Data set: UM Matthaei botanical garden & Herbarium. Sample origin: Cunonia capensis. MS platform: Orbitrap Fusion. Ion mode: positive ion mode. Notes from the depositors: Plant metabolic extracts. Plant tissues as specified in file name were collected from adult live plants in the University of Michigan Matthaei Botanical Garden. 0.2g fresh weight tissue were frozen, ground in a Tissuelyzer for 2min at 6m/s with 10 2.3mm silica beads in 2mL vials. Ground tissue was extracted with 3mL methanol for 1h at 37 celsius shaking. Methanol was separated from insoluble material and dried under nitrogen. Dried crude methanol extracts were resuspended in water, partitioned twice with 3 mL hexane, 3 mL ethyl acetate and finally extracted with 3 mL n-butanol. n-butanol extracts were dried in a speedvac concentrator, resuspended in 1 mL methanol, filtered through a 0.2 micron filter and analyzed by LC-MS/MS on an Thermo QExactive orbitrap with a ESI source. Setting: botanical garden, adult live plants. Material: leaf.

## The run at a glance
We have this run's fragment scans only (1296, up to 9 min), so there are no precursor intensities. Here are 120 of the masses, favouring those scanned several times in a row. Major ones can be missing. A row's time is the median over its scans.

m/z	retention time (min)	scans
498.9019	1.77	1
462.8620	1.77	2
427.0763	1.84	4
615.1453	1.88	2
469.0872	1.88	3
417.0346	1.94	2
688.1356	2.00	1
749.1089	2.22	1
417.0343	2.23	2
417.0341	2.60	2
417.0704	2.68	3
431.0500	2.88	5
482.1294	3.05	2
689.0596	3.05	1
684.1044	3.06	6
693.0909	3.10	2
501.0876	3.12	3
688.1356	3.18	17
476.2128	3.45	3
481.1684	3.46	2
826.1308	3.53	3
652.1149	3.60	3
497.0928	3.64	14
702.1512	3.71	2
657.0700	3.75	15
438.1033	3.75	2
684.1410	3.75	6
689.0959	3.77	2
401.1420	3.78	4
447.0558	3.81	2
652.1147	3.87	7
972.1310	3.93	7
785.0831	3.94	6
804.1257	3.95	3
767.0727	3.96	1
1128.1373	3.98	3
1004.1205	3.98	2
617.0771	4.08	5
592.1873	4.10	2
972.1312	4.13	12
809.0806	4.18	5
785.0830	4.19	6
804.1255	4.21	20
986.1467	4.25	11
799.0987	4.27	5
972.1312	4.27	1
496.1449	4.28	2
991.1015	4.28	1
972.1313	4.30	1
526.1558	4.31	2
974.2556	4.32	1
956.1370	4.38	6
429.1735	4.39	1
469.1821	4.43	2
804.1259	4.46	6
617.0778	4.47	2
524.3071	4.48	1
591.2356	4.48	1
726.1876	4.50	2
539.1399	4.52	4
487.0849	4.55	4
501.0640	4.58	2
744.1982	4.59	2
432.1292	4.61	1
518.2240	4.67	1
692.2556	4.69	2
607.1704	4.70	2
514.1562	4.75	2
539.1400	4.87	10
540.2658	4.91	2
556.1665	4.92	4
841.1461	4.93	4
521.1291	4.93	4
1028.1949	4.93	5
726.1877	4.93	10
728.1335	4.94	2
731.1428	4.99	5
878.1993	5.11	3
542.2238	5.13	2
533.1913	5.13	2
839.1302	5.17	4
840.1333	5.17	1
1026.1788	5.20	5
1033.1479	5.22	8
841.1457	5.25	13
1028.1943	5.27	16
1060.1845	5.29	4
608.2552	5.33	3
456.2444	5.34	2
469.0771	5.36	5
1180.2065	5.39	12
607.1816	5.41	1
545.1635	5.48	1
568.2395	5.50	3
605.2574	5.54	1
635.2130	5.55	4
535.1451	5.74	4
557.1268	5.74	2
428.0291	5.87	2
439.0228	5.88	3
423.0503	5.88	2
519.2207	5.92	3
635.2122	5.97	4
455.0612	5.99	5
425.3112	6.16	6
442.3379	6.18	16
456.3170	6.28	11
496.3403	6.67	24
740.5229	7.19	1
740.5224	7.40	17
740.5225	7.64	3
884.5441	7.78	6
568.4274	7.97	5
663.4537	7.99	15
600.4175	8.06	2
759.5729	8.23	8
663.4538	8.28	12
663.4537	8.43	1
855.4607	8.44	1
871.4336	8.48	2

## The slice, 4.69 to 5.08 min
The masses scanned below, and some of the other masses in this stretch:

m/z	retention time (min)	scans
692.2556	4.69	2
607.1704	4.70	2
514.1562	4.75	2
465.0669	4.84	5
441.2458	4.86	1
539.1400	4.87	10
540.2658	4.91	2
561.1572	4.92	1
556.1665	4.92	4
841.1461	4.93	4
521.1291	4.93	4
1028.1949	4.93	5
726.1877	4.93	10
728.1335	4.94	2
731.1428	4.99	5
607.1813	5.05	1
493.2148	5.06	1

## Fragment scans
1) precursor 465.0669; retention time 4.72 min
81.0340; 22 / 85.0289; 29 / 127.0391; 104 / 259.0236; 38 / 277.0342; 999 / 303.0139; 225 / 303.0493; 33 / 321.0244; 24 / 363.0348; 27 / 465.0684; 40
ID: The ion is C20H17O13+.
Peak formulas, by exact mass:
- 277.0342 C13H9O7+
- 465.0684 C20H17O13+ (precursor)

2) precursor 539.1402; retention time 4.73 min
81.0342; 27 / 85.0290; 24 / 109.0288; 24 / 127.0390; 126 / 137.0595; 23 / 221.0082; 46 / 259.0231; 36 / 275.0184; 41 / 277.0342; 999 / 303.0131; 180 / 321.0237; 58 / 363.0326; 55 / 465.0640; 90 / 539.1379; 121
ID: Likely formula C24H26O14 ([M+H]+, ion C24H27O14+).
Peak formulas, by exact mass:
- 275.0184 C13H7O7+
- 277.0342 C13H9O7+
- 321.0237 C14H9O9+
- 539.1379 C24H27O14+ (precursor)
Chance of each structure for C24H26O14 [M+H]+:
- CCCCOC1OC2COC(=O)c3cc(O)c(O)c(O)c3-c3c(cc(O)c(O)c3O)C(=O)OC2C(O)C1O (in silico) 11%
- CCCCOC1OC2COC(=O)c3cc(O)c(O)c(O)c3-c3c(cc(O)c(O)c3O)C(=O)OC(C2O)C1O (in silico) 6%
- something else 83%

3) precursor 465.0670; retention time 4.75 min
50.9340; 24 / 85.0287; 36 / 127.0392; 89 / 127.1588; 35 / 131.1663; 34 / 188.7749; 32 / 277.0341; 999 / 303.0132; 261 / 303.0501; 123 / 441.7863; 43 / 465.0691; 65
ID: Likely formula C20H18O14 ([M+H-H2O]+, ion C20H17O13+). Class: Tannins.
Peak formulas, by exact mass:
- 277.0341 C13H9O7+
- 303.0501 C15H11O7+
- 465.0691 C20H17O13+ (precursor)
Chance of each structure for C20H18O14 [M+H-H2O]+:
- O=C1OCC2OC(O)C(O)C(OC(=O)c3cc(O)c(O)c(O)c3-c3c1cc(O)c(O)c3O)C2O 5%
- O=C1OCC2OC(O)C(OC(=O)c3cc(O)c(O)c(O)c3-c3c1cc(O)c(O)c3O)C(O)C2O 4%
- O=C1OC2C(O)OC(CO)C(O)C2OC(=O)c2cc(O)c(O)c(O)c2-c2c1cc(O)c(O)c2O 4%
- O=CC(O)C1OC(=O)c2cc(O)c(O)c(O)c2-c2c(cc(O)c(O)c2O)C(=O)OCC(O)C1O 4%
- O=C1OCC2OC(O)C(O)C(O)C2OC(=O)c2cc(O)c(O)c(O)c2-c2c1cc(O)c(O)c2O 4%
- something else 79%

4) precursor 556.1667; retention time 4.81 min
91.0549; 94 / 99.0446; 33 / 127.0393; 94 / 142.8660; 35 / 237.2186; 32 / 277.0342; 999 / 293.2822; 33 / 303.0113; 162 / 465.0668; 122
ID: Comes out with scan 2, and together they fit one molecule, C24H26O14, as [M+H]+ there and [M+NH4]+ here. The ion is then C24H30NO14+.
Peak formulas, by exact mass:
- 91.0549 C7H7+
- 277.0342 C13H9O7+

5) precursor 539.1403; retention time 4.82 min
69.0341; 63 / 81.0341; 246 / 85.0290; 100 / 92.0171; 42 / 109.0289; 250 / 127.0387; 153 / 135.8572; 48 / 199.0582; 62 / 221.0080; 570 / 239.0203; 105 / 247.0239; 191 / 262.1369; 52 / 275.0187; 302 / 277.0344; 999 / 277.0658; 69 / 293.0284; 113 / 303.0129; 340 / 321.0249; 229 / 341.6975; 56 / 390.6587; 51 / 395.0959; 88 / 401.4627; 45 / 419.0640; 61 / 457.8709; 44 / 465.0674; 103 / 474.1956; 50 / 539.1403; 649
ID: Likely formula C24H26O14 ([M+H]+, ion C24H27O14+). A better scan would help confirm this.
Peak formulas, by exact mass:
- 69.0341 C4H5O+
- 81.0341 C5H5O+
- 85.0290 C4H5O2+
- 109.0289 C6H5O2+
- 247.0239 C12H7O6+
- 275.0187 C13H7O7+
- 277.0344 C13H9O7+
- 293.0284 C13H9O8+
- 321.0249 C14H9O9+
- 395.0959 C18H19O10+
- 465.0674 C20H17O13+ (loss of C4H10O)
- 539.1403 C24H27O14+ (precursor)
Chance of each structure for C24H26O14 [M+H]+:
- CCCCOC1OC2COC(=O)c3cc(O)c(O)c(O)c3-c3c(cc(O)c(O)c3O)C(=O)OC2C(O)C1O (in silico) 8%
- CCCCOC1OC2COC(=O)c3cc(O)c(O)c(O)c3-c3c(cc(O)c(O)c3O)C(=O)OC(C2O)C1O (in silico) 4%
- something else 88%

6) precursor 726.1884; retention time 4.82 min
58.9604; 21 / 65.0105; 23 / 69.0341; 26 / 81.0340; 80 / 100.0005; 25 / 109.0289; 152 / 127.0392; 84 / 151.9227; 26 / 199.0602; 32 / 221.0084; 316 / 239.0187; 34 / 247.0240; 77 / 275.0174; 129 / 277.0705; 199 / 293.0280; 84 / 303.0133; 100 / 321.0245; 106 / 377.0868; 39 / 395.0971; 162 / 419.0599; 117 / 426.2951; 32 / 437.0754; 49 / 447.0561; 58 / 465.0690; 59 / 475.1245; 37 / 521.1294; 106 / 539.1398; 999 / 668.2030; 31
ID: Likely formula C31H32O19 ([M+NH4]+, ion C31H36NO19+).
Peak formulas, by exact mass:
- 81.0340 C5H5O+
- 109.0289 C6H5O2+
- 247.0240 C12H7O6+
- 277.0705 C14H13O6+
- 293.0280 C13H9O8+
- 321.0245 C14H9O9+
- 395.0971 C18H19O10+
- 419.0599 C19H15O11+
- 447.0561 C20H15O12+
- 465.0690 C20H17O13+
- 521.1294 C24H25O13+
- 539.1398 C24H27O14+

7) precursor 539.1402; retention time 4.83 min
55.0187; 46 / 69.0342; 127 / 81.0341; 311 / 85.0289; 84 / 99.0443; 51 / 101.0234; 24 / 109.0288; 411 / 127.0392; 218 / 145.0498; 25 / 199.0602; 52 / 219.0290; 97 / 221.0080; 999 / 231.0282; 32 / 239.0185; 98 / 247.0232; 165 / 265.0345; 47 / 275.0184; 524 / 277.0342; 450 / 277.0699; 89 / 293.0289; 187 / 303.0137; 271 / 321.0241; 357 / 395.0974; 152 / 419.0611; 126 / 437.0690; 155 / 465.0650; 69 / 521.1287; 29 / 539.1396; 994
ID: Best ion formula, uncertain: C24H27O14+. A better scan would help confirm this.
Peak formulas, by exact mass:
- 55.0187 C3H3O+
- 69.0342 C4H5O+
- 81.0341 C5H5O+
- 85.0289 C4H5O2+
- 99.0443 C5H7O2+
- 109.0288 C6H5O2+
- 199.0602 C9H11O5+
- 219.0290 C11H7O5+
- 239.0185 C10H7O7+
- 247.0232 C12H7O6+
- 265.0345 C12H9O7+
- 275.0184 C13H7O7+
- 277.0342 C13H9O7+
- 277.0699 C14H13O6+
- 293.0289 C13H9O8+
- 321.0241 C14H9O9+
- 395.0974 C18H19O10+
- 419.0611 C19H15O11+
- 465.0650 C20H17O13+ (loss of C4H10O)
- 539.1396 C24H27O14+ (precursor)

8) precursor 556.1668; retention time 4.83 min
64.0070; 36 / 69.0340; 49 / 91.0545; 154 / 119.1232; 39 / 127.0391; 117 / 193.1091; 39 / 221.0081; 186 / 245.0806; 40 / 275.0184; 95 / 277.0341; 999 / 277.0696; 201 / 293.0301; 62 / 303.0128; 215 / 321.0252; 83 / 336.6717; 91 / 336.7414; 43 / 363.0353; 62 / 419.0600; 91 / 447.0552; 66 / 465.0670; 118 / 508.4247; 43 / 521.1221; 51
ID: Elutes with scan 2, and the two masses fit one molecule, C24H26O14, as [M+H]+ there and [M+NH4]+ here. From this scan alone: Fragments with one fitting formula: 91.0545 C7H7+. No confident formula. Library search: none.

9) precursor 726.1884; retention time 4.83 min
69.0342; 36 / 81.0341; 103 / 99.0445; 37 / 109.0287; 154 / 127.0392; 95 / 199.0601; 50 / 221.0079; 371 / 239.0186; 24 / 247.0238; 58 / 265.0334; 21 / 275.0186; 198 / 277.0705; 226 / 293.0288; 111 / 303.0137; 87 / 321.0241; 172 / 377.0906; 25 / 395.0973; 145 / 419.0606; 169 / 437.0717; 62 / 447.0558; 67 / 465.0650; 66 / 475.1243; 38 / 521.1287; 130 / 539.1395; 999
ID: Likely formula C31H32O19 ([M+NH4]+, ion C31H36NO19+).
Peak formulas, by exact mass:
- 81.0341 C5H5O+
- 109.0287 C6H5O2+
- 199.0601 C9H11O5+
- 247.0238 C12H7O6+
- 275.0186 C13H7O7+
- 277.0705 C14H13O6+
- 293.0288 C13H9O8+
- 321.0241 C14H9O9+
- 395.0973 C18H19O10+
- 419.0606 C19H15O11+
- 437.0717 C19H17O12+
- 447.0558 C20H15O12+
- 465.0650 C20H17O13+
- 521.1287 C24H25O13+
- 539.1395 C24H27O14+

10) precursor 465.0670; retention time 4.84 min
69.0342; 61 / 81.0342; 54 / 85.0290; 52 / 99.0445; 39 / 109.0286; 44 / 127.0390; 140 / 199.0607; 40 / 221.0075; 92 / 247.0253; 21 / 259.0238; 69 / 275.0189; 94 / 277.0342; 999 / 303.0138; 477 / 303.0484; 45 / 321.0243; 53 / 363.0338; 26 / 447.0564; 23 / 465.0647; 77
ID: The ion is C20H17O13+. Class: Tannins.
Peak formulas, by exact mass:
- 69.0342 C4H5O+
- 81.0342 C5H5O+
- 85.0290 C4H5O2+
- 109.0286 C6H5O2+
- 199.0607 C9H11O5+
- 259.0238 C13H7O6+
- 275.0189 C13H7O7+
- 277.0342 C13H9O7+
- 321.0243 C14H9O9+
- 465.0647 C20H17O13+ (precursor)

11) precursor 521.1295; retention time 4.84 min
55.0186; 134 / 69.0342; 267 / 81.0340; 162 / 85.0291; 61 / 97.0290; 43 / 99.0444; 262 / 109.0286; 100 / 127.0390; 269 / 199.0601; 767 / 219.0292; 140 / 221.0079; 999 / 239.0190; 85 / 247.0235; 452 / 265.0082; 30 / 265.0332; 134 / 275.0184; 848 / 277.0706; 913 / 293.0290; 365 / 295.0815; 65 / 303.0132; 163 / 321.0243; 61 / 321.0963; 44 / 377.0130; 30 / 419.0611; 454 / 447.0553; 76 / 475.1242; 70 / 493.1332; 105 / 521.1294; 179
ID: Appears at about the same time as scan 2, and together they fit one molecule, C24H26O14, as [M+H]+ there and [M+H-H2O]+ here. That would make the ion C24H25O13+.
Peak formulas, by exact mass:
- 55.0186 C3H3O+
- 69.0342 C4H5O+
- 81.0340 C5H5O+
- 85.0291 C4H5O2+
- 97.0290 C5H5O2+
- 99.0444 C5H7O2+
- 109.0286 C6H5O2+
- 199.0601 C9H11O5+
- 219.0292 C11H7O5+
- 239.0190 C10H7O7+
- 247.0235 C12H7O6+
- 265.0332 C12H9O7+
- 275.0184 C13H7O7+
- 277.0706 C14H13O6+
- 293.0290 C13H9O8+
- 295.0815 C14H15O7+
- 321.0243 C14H9O9+
- 321.0963 C16H17O7+
- 419.0611 C19H15O11+
- 447.0553 C20H15O12+ (loss of C4H10O)
- 475.1242 C23H23O11+ (loss of CH2O2)
- 493.1332 C23H25O12+ (loss of CO)
- 521.1294 C24H25O13+ (precursor)

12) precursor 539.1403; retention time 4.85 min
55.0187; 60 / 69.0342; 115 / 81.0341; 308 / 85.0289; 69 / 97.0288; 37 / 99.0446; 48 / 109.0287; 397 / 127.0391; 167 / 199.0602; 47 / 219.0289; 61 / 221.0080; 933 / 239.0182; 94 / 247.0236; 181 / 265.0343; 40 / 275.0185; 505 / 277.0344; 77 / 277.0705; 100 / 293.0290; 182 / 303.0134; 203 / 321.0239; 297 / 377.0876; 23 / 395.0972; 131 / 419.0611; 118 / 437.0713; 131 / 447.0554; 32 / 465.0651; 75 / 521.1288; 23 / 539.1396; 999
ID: Best ion formula, uncertain: C24H27O14+. A better scan would help confirm this.
Peak formulas, by exact mass:
- 55.0187 C3H3O+
- 69.0342 C4H5O+
- 81.0341 C5H5O+
- 85.0289 C4H5O2+
- 97.0288 C5H5O2+
- 99.0446 C5H7O2+
- 109.0287 C6H5O2+
- 199.0602 C9H11O5+
- 219.0289 C11H7O5+
- 239.0182 C10H7O7+
- 247.0236 C12H7O6+
- 265.0343 C12H9O7+
- 275.0185 C13H7O7+
- 277.0344 C13H9O7+
- 277.0705 C14H13O6+
- 293.0290 C13H9O8+
- 321.0239 C14H9O9+
- 395.0972 C18H19O10+
- 419.0611 C19H15O11+
- 437.0713 C19H17O12+
- 465.0651 C20H17O13+ (loss of C4H10O)
- 539.1396 C24H27O14+ (precursor)

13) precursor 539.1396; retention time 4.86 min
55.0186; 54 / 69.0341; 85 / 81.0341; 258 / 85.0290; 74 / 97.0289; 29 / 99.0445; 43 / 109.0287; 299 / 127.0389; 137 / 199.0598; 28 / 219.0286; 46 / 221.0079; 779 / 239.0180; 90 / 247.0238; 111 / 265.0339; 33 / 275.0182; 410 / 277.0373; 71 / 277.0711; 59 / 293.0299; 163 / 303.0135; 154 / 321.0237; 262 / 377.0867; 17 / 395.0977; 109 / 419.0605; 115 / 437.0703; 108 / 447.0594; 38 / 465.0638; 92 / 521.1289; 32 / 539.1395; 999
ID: Best ion formula, uncertain: C24H27O14+. A better scan would help confirm this.
Peak formulas, by exact mass:
- 55.0186 C3H3O+
- 69.0341 C4H5O+
- 81.0341 C5H5O+
- 85.0290 C4H5O2+
- 99.0445 C5H7O2+
- 109.0287 C6H5O2+
- 219.0286 C11H7O5+
- 239.0180 C10H7O7+
- 247.0238 C12H7O6+
- 265.0339 C12H9O7+
- 275.0182 C13H7O7+
- 277.0711 C14H13O6+
- 293.0299 C13H9O8+
- 321.0237 C14H9O9+
- 395.0977 C18H19O10+
- 419.0605 C19H15O11+
- 437.0703 C19H17O12+
- 521.1289 C24H25O13+ (loss of H2O)
- 539.1395 C24H27O14+ (precursor)

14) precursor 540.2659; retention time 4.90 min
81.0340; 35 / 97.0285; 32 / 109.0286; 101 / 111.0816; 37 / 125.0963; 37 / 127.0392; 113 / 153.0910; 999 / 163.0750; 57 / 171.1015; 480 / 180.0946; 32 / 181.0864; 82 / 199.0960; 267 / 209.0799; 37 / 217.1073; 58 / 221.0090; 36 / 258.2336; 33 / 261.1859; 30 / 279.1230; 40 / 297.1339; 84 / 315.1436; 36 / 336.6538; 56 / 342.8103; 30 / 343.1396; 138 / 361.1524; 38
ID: Best ion formula, uncertain: C23H42NO13+. Another ion of the same compound would help confirm this.
Peak formulas, by exact mass:
- 109.0286 C6H5O2+
- 153.0910 C9H13O2+
- 163.0750 C10H11O2+
- 171.1015 C9H15O3+
- 181.0864 C10H13O3+
- 199.0960 C10H15O4+
- 217.1073 C10H17O5+
- 279.1230 C15H19O5+
- 297.1339 C15H21O6+

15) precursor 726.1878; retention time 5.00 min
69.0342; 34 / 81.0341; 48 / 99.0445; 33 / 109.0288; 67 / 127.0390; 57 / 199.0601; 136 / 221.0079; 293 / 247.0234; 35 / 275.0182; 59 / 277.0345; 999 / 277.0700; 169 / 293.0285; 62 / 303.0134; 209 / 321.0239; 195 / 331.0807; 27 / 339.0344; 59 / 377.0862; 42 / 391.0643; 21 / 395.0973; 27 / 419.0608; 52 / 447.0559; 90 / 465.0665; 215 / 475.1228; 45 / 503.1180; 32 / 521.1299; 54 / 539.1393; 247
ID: Likely formula C31H32O19 ([M+NH4]+, ion C31H36NO19+).
Peak formulas, by exact mass:
- 81.0341 C5H5O+
- 109.0288 C6H5O2+
- 199.0601 C9H11O5+
- 275.0182 C13H7O7+
- 277.0345 C13H9O7+
- 277.0700 C14H13O6+
- 293.0285 C13H9O8+
- 321.0239 C14H9O9+
- 339.0344 C14H11O10+
- 377.0862 C18H17O9+
- 419.0608 C19H15O11+
- 447.0559 C20H15O12+
- 465.0665 C20H17O13+
- 475.1228 C23H23O11+
- 521.1299 C24H25O13+
- 539.1393 C24H27O14+

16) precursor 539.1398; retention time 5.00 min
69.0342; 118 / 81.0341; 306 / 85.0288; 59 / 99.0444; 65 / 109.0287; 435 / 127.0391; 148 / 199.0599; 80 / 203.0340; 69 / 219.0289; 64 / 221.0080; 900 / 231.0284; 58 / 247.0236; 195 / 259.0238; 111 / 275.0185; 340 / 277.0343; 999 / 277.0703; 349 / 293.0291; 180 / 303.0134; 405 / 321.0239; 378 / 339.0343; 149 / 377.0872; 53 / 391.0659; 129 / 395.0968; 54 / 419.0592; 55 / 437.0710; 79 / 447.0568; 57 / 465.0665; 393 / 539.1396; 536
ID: Precursor ion composition C24H27O14+; no structure assigned.
Peak formulas, by exact mass:
- 69.0342 C4H5O+
- 81.0341 C5H5O+
- 85.0288 C4H5O2+
- 99.0444 C5H7O2+
- 109.0287 C6H5O2+
- 199.0599 C9H11O5+
- 203.0340 C11H7O4+
- 219.0289 C11H7O5+
- 231.0284 C12H7O5+
- 247.0236 C12H7O6+
- 259.0238 C13H7O6+
- 275.0185 C13H7O7+
- 277.0343 C13H9O7+
- 277.0703 C14H13O6+
- 293.0291 C13H9O8+
- 321.0239 C14H9O9+
- 339.0343 C14H11O10+
- 377.0872 C18H17O9+
- 391.0659 C18H15O10+
- 395.0968 C18H19O10+
- 419.0592 C19H15O11+
- 437.0710 C19H17O12+
- 465.0665 C20H17O13+ (loss of C4H10O)
- 539.1396 C24H27O14+ (precursor)

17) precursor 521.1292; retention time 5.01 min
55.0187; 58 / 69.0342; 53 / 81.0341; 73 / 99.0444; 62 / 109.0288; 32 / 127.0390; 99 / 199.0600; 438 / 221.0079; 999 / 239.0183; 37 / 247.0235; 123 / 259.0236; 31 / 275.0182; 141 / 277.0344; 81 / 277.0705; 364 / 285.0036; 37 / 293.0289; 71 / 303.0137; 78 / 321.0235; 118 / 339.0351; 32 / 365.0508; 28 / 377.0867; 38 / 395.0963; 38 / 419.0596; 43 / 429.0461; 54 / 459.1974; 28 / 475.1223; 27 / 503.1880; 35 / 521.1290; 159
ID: This mass peaks at the same time as that of scan 2, and the two masses fit one molecule, C24H26O14, as [M+H]+ there and [M+H-H2O]+ here. That would make the ion C24H25O13+.
Peak formulas, by exact mass:
- 55.0187 C3H3O+
- 69.0342 C4H5O+
- 81.0341 C5H5O+
- 99.0444 C5H7O2+
- 199.0600 C9H11O5+
- 247.0235 C12H7O6+
- 275.0182 C13H7O7+
- 277.0344 C13H9O7+
- 277.0705 C14H13O6+
- 293.0289 C13H9O8+
- 321.0235 C14H9O9+
- 419.0596 C19H15O11+
- 521.1290 C24H25O13+ (precursor)

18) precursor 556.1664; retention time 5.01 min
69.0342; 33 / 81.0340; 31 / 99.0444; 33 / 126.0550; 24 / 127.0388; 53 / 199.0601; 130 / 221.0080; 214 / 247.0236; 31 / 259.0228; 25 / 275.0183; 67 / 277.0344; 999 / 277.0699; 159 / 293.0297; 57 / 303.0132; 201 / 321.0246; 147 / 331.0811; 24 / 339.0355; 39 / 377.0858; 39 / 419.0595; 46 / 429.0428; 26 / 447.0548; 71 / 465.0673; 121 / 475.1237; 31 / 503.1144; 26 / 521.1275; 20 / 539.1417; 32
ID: This mass peaks at the same time as that of scan 2, and together they fit one molecule, C24H26O14, as [M+H]+ there and [M+NH4]+ here. That would make the ion C24H30NO14+.
Peak formulas, by exact mass:
- 199.0601 C9H11O5+
- 275.0183 C13H7O7+
- 277.0344 C13H9O7+
- 277.0699 C14H13O6+
- 293.0297 C13H9O8+
- 321.0246 C14H9O9+

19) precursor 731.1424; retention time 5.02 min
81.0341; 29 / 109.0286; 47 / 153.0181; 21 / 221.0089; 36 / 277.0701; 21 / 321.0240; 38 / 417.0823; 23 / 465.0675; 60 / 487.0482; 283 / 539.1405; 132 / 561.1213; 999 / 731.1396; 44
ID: Comes out with scan 6, and together they fit one molecule, C31H32O19, as [M+NH4]+ there and [M+Na]+ here. So this ion is probably C31H32NaO19+.
Peak formulas, by exact mass:
- 109.0286 C6H5O2+
- 465.0675 C20H17O13+
- 487.0482 C20H16NaO13+
- 561.1213 C24H26NaO14+
- 731.1396 C31H32NaO19+ (precursor)

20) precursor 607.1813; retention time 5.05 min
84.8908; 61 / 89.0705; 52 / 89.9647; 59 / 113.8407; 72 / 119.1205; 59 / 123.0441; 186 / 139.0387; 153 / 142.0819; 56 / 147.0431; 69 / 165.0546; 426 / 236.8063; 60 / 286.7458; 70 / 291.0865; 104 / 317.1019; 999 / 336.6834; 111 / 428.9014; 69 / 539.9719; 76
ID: Best ion formula, uncertain: C30H32NaO12+. Another ion of the same compound would help confirm this.
Peak formulas, by exact mass:
- 123.0441 C7H7O2+
- 139.0387 C7H7O3+
- 165.0546 C9H9O3+
- 291.0865 C15H15O6+
- 317.1019 C17H17O6+

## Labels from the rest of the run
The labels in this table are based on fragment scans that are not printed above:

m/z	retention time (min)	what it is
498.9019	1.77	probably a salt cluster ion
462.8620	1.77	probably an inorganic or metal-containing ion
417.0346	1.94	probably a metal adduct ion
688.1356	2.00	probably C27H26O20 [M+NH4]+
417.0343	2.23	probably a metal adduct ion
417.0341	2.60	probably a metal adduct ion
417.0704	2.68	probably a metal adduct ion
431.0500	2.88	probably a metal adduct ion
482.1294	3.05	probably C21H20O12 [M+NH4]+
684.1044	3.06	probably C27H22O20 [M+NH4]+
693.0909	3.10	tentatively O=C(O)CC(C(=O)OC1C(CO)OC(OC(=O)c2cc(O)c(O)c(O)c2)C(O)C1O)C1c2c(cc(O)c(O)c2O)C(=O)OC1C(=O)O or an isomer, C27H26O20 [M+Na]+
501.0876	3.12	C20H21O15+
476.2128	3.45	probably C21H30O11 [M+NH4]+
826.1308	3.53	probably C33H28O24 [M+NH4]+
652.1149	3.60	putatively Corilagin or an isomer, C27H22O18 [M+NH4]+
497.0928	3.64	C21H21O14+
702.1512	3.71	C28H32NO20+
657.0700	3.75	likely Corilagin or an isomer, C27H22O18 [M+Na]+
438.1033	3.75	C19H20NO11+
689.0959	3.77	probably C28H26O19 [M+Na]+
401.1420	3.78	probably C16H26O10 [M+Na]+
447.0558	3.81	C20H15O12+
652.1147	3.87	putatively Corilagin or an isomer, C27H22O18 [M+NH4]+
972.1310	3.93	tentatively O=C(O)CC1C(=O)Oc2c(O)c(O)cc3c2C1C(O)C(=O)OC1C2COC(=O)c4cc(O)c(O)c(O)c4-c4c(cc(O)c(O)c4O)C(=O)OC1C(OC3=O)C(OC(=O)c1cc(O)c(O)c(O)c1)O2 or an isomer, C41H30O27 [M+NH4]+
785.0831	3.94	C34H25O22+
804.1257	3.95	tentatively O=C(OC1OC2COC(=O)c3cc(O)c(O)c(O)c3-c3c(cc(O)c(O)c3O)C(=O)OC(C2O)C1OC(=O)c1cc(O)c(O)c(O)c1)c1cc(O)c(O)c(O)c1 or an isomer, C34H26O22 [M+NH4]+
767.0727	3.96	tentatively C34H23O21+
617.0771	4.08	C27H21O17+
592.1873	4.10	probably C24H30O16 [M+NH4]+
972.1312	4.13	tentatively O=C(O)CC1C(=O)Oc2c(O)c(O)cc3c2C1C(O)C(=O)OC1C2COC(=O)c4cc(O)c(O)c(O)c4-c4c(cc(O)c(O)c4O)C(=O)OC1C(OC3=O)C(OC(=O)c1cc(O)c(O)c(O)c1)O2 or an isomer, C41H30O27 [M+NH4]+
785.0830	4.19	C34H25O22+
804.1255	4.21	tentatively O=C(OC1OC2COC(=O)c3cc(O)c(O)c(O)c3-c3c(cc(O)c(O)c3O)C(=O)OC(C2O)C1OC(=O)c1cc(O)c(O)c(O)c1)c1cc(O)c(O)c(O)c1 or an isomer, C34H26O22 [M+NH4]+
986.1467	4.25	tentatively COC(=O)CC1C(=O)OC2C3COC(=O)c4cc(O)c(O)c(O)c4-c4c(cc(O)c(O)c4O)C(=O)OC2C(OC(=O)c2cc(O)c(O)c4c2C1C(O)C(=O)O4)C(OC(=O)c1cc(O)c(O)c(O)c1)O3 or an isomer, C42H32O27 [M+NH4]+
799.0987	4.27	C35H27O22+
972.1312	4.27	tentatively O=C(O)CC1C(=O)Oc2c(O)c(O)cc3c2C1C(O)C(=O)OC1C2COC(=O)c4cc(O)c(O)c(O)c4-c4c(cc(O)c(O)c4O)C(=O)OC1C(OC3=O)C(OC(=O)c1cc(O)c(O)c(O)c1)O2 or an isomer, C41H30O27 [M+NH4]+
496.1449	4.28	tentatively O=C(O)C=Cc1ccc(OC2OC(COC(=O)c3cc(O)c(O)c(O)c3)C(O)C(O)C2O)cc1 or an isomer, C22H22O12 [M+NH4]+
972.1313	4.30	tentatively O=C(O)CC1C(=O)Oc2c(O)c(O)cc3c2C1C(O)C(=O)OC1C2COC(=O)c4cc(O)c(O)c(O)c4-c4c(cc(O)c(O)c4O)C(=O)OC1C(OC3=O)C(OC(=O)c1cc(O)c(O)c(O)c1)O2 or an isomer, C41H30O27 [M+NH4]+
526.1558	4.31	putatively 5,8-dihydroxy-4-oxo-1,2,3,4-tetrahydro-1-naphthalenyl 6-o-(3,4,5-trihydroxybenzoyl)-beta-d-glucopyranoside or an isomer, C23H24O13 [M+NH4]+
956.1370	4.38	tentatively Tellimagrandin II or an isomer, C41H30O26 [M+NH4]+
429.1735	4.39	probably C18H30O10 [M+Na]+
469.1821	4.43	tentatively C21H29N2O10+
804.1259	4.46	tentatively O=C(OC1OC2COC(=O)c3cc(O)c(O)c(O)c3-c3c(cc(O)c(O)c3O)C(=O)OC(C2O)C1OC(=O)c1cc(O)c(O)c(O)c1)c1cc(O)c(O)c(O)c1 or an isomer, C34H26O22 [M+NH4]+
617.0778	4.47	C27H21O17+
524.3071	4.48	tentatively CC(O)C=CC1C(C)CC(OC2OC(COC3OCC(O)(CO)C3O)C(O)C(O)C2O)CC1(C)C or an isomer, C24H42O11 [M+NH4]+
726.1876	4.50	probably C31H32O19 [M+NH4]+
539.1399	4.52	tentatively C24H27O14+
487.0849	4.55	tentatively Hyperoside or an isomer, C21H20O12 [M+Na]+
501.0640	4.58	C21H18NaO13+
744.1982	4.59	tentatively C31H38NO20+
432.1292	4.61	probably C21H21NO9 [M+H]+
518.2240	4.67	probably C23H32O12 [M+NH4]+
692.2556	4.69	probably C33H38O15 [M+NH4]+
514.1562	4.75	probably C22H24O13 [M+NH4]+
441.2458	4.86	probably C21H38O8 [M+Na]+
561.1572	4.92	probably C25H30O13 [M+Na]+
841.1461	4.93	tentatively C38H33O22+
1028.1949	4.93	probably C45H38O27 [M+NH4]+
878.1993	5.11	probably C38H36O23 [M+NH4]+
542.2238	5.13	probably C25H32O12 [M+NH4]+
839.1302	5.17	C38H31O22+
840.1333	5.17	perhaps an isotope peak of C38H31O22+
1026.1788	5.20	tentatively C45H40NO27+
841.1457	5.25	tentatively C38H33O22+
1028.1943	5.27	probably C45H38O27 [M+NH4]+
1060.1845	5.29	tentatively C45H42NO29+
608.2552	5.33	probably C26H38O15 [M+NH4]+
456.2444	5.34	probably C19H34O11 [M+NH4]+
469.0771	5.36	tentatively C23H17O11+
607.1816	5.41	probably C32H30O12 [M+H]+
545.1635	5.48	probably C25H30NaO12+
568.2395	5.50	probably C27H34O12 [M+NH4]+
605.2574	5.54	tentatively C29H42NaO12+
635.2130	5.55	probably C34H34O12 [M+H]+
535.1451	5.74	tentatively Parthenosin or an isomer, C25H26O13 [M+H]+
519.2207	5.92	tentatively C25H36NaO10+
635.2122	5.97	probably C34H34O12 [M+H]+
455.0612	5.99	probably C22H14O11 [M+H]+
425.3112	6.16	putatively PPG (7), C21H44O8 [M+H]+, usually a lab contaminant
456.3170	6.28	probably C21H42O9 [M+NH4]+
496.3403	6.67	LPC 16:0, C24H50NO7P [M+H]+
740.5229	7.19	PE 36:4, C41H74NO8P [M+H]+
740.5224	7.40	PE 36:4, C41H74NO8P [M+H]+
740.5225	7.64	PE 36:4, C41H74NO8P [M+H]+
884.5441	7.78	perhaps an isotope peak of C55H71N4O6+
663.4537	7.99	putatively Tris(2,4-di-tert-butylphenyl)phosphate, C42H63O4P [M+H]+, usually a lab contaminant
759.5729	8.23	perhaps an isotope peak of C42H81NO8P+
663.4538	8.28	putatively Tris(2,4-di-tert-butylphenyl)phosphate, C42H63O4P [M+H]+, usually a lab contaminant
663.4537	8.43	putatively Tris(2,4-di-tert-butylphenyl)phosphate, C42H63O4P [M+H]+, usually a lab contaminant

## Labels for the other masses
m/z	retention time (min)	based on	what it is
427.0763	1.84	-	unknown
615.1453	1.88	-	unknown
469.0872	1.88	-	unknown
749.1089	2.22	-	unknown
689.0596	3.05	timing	probably [M+Na]+ of the molecule that gives 684.1044 (C27H22O20)
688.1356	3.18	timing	probably [M+NH4]+ of the molecule that gives 693.0909 (C27H26O20)
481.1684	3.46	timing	probably [M+Na]+ of the molecule that gives 476.2128 (C21H30O11)
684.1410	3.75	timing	probably [M+NH4]+ of the molecule that gives 689.0959 (C28H26O19)
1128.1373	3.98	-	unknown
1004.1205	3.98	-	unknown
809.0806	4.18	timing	probably [M+Na]+ of the molecule that gives 804.1255 (C34H26O22)
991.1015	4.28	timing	probably [M+Na]+ of the molecule that gives 986.1467 (C42H32O27)
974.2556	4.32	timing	probably [2M+NH4]+ of the molecule that gives 496.1449 (C22H22O12)
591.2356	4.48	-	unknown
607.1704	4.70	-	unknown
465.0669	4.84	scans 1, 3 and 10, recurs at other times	probably C20H18O14 [M+H-H2O]+ (perhaps background, or a peak's tail)
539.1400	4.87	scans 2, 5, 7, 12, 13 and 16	probably C24H26O14 [M+H]+
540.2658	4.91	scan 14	tentatively C23H42NO13+
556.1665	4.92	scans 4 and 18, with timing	probably [M+NH4]+ of the molecule that gives 539.1400 (C24H26O14)
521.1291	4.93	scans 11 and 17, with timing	probably [M+H-H2O]+ of the molecule that gives 539.1400 (C24H26O14)
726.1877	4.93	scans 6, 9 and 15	probably C31H32O19 [M+NH4]+
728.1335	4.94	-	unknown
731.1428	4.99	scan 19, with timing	probably [M+Na]+ of the molecule that gives 726.1877 (C31H32O19)
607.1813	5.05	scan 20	tentatively C30H32NaO12+
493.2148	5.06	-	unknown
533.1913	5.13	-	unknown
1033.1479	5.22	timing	probably [M+Na]+ of the molecule that gives 1028.1943 (C45H38O27)
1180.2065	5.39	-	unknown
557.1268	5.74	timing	probably [M+Na]+ of the molecule that gives 535.1451 (tentatively Parthenosin or an isomer)
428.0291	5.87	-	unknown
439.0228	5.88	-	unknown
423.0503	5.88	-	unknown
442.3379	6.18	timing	probably [M+NH4]+ of the molecule that gives 425.3112 (putatively PPG (7)), usually a lab contaminant
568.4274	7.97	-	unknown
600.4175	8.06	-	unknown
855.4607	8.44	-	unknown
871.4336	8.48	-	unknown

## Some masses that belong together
- At 3.06 min, 2 masses probably come from one molecule, C27H22O20: 684.1044 [M+NH4]+ and 689.0596 [M+Na]+.
- At 3.10 min, 2 masses probably come from one molecule, tentatively O=C(O)CC(C(=O)OC1C(CO)OC(OC(=O)c2cc(O)c(O)c(O)c2)C(O)C1O)C1c2c(cc(O)c(O)c2O)C(=O)OC1C(=O)O or an isomer (C27H26O20): 693.0909 [M+Na]+ and 688.1356 [M+NH4]+.
- At 3.45 min, 2 masses probably come from one molecule, C21H30O11: 476.2128 [M+NH4]+ and 481.1684 [M+Na]+.
- At 3.77 min, 2 masses probably come from one molecule, C28H26O19: 689.0959 [M+Na]+ and 684.1410 [M+NH4]+.
- At 4.21 min, 2 masses probably come from one molecule, tentatively O=C(OC1OC2COC(=O)c3cc(O)c(O)c(O)c3-c3c(cc(O)c(O)c3O)C(=O)OC(C2O)C1OC(=O)c1cc(O)c(O)c(O)c1)c1cc(O)c(O)c(O)c1 or an isomer (C34H26O22): 804.1255 [M+NH4]+ and 809.0806 [M+Na]+.
- At 4.25 min, 2 masses probably come from one molecule, tentatively COC(=O)CC1C(=O)OC2C3COC(=O)c4cc(O)c(O)c(O)c4-c4c(cc(O)c(O)c4O)C(=O)OC2C(OC(=O)c2cc(O)c(O)c4c2C1C(O)C(=O)O4)C(OC(=O)c1cc(O)c(O)c(O)c1)O3 or an isomer (C42H32O27): 986.1467 [M+NH4]+ and 991.1015 [M+Na]+.
- At 4.28 min, 2 masses probably come from one molecule, tentatively O=C(O)C=Cc1ccc(OC2OC(COC(=O)c3cc(O)c(O)c(O)c3)C(O)C(O)C2O)cc1 or an isomer (C22H22O12): 496.1449 [M+NH4]+ and 974.2556 [2M+NH4]+.
- At 4.87 min, 3 masses probably come from one molecule, C24H26O14: 539.1400 [M+H]+, 556.1665 [M+NH4]+ and 521.1291 [M+H-H2O]+.
- At 4.93 min, 2 masses probably come from one molecule, C31H32O19: 726.1877 [M+NH4]+ and 731.1428 [M+Na]+.
- At 5.27 min, 2 masses probably come from one molecule, C45H38O27: 1028.1943 [M+NH4]+ and 1033.1479 [M+Na]+.
- At 5.74 min, 2 masses probably come from one molecule, tentatively Parthenosin or an isomer (C25H26O13): 535.1451 [M+H]+ and 557.1268 [M+Na]+.
- At 6.16 min, 2 masses probably come from one molecule, putatively PPG (7) (C21H44O8), usually a lab contaminant: 425.3112 [M+H]+ and 442.3379 [M+NH4]+.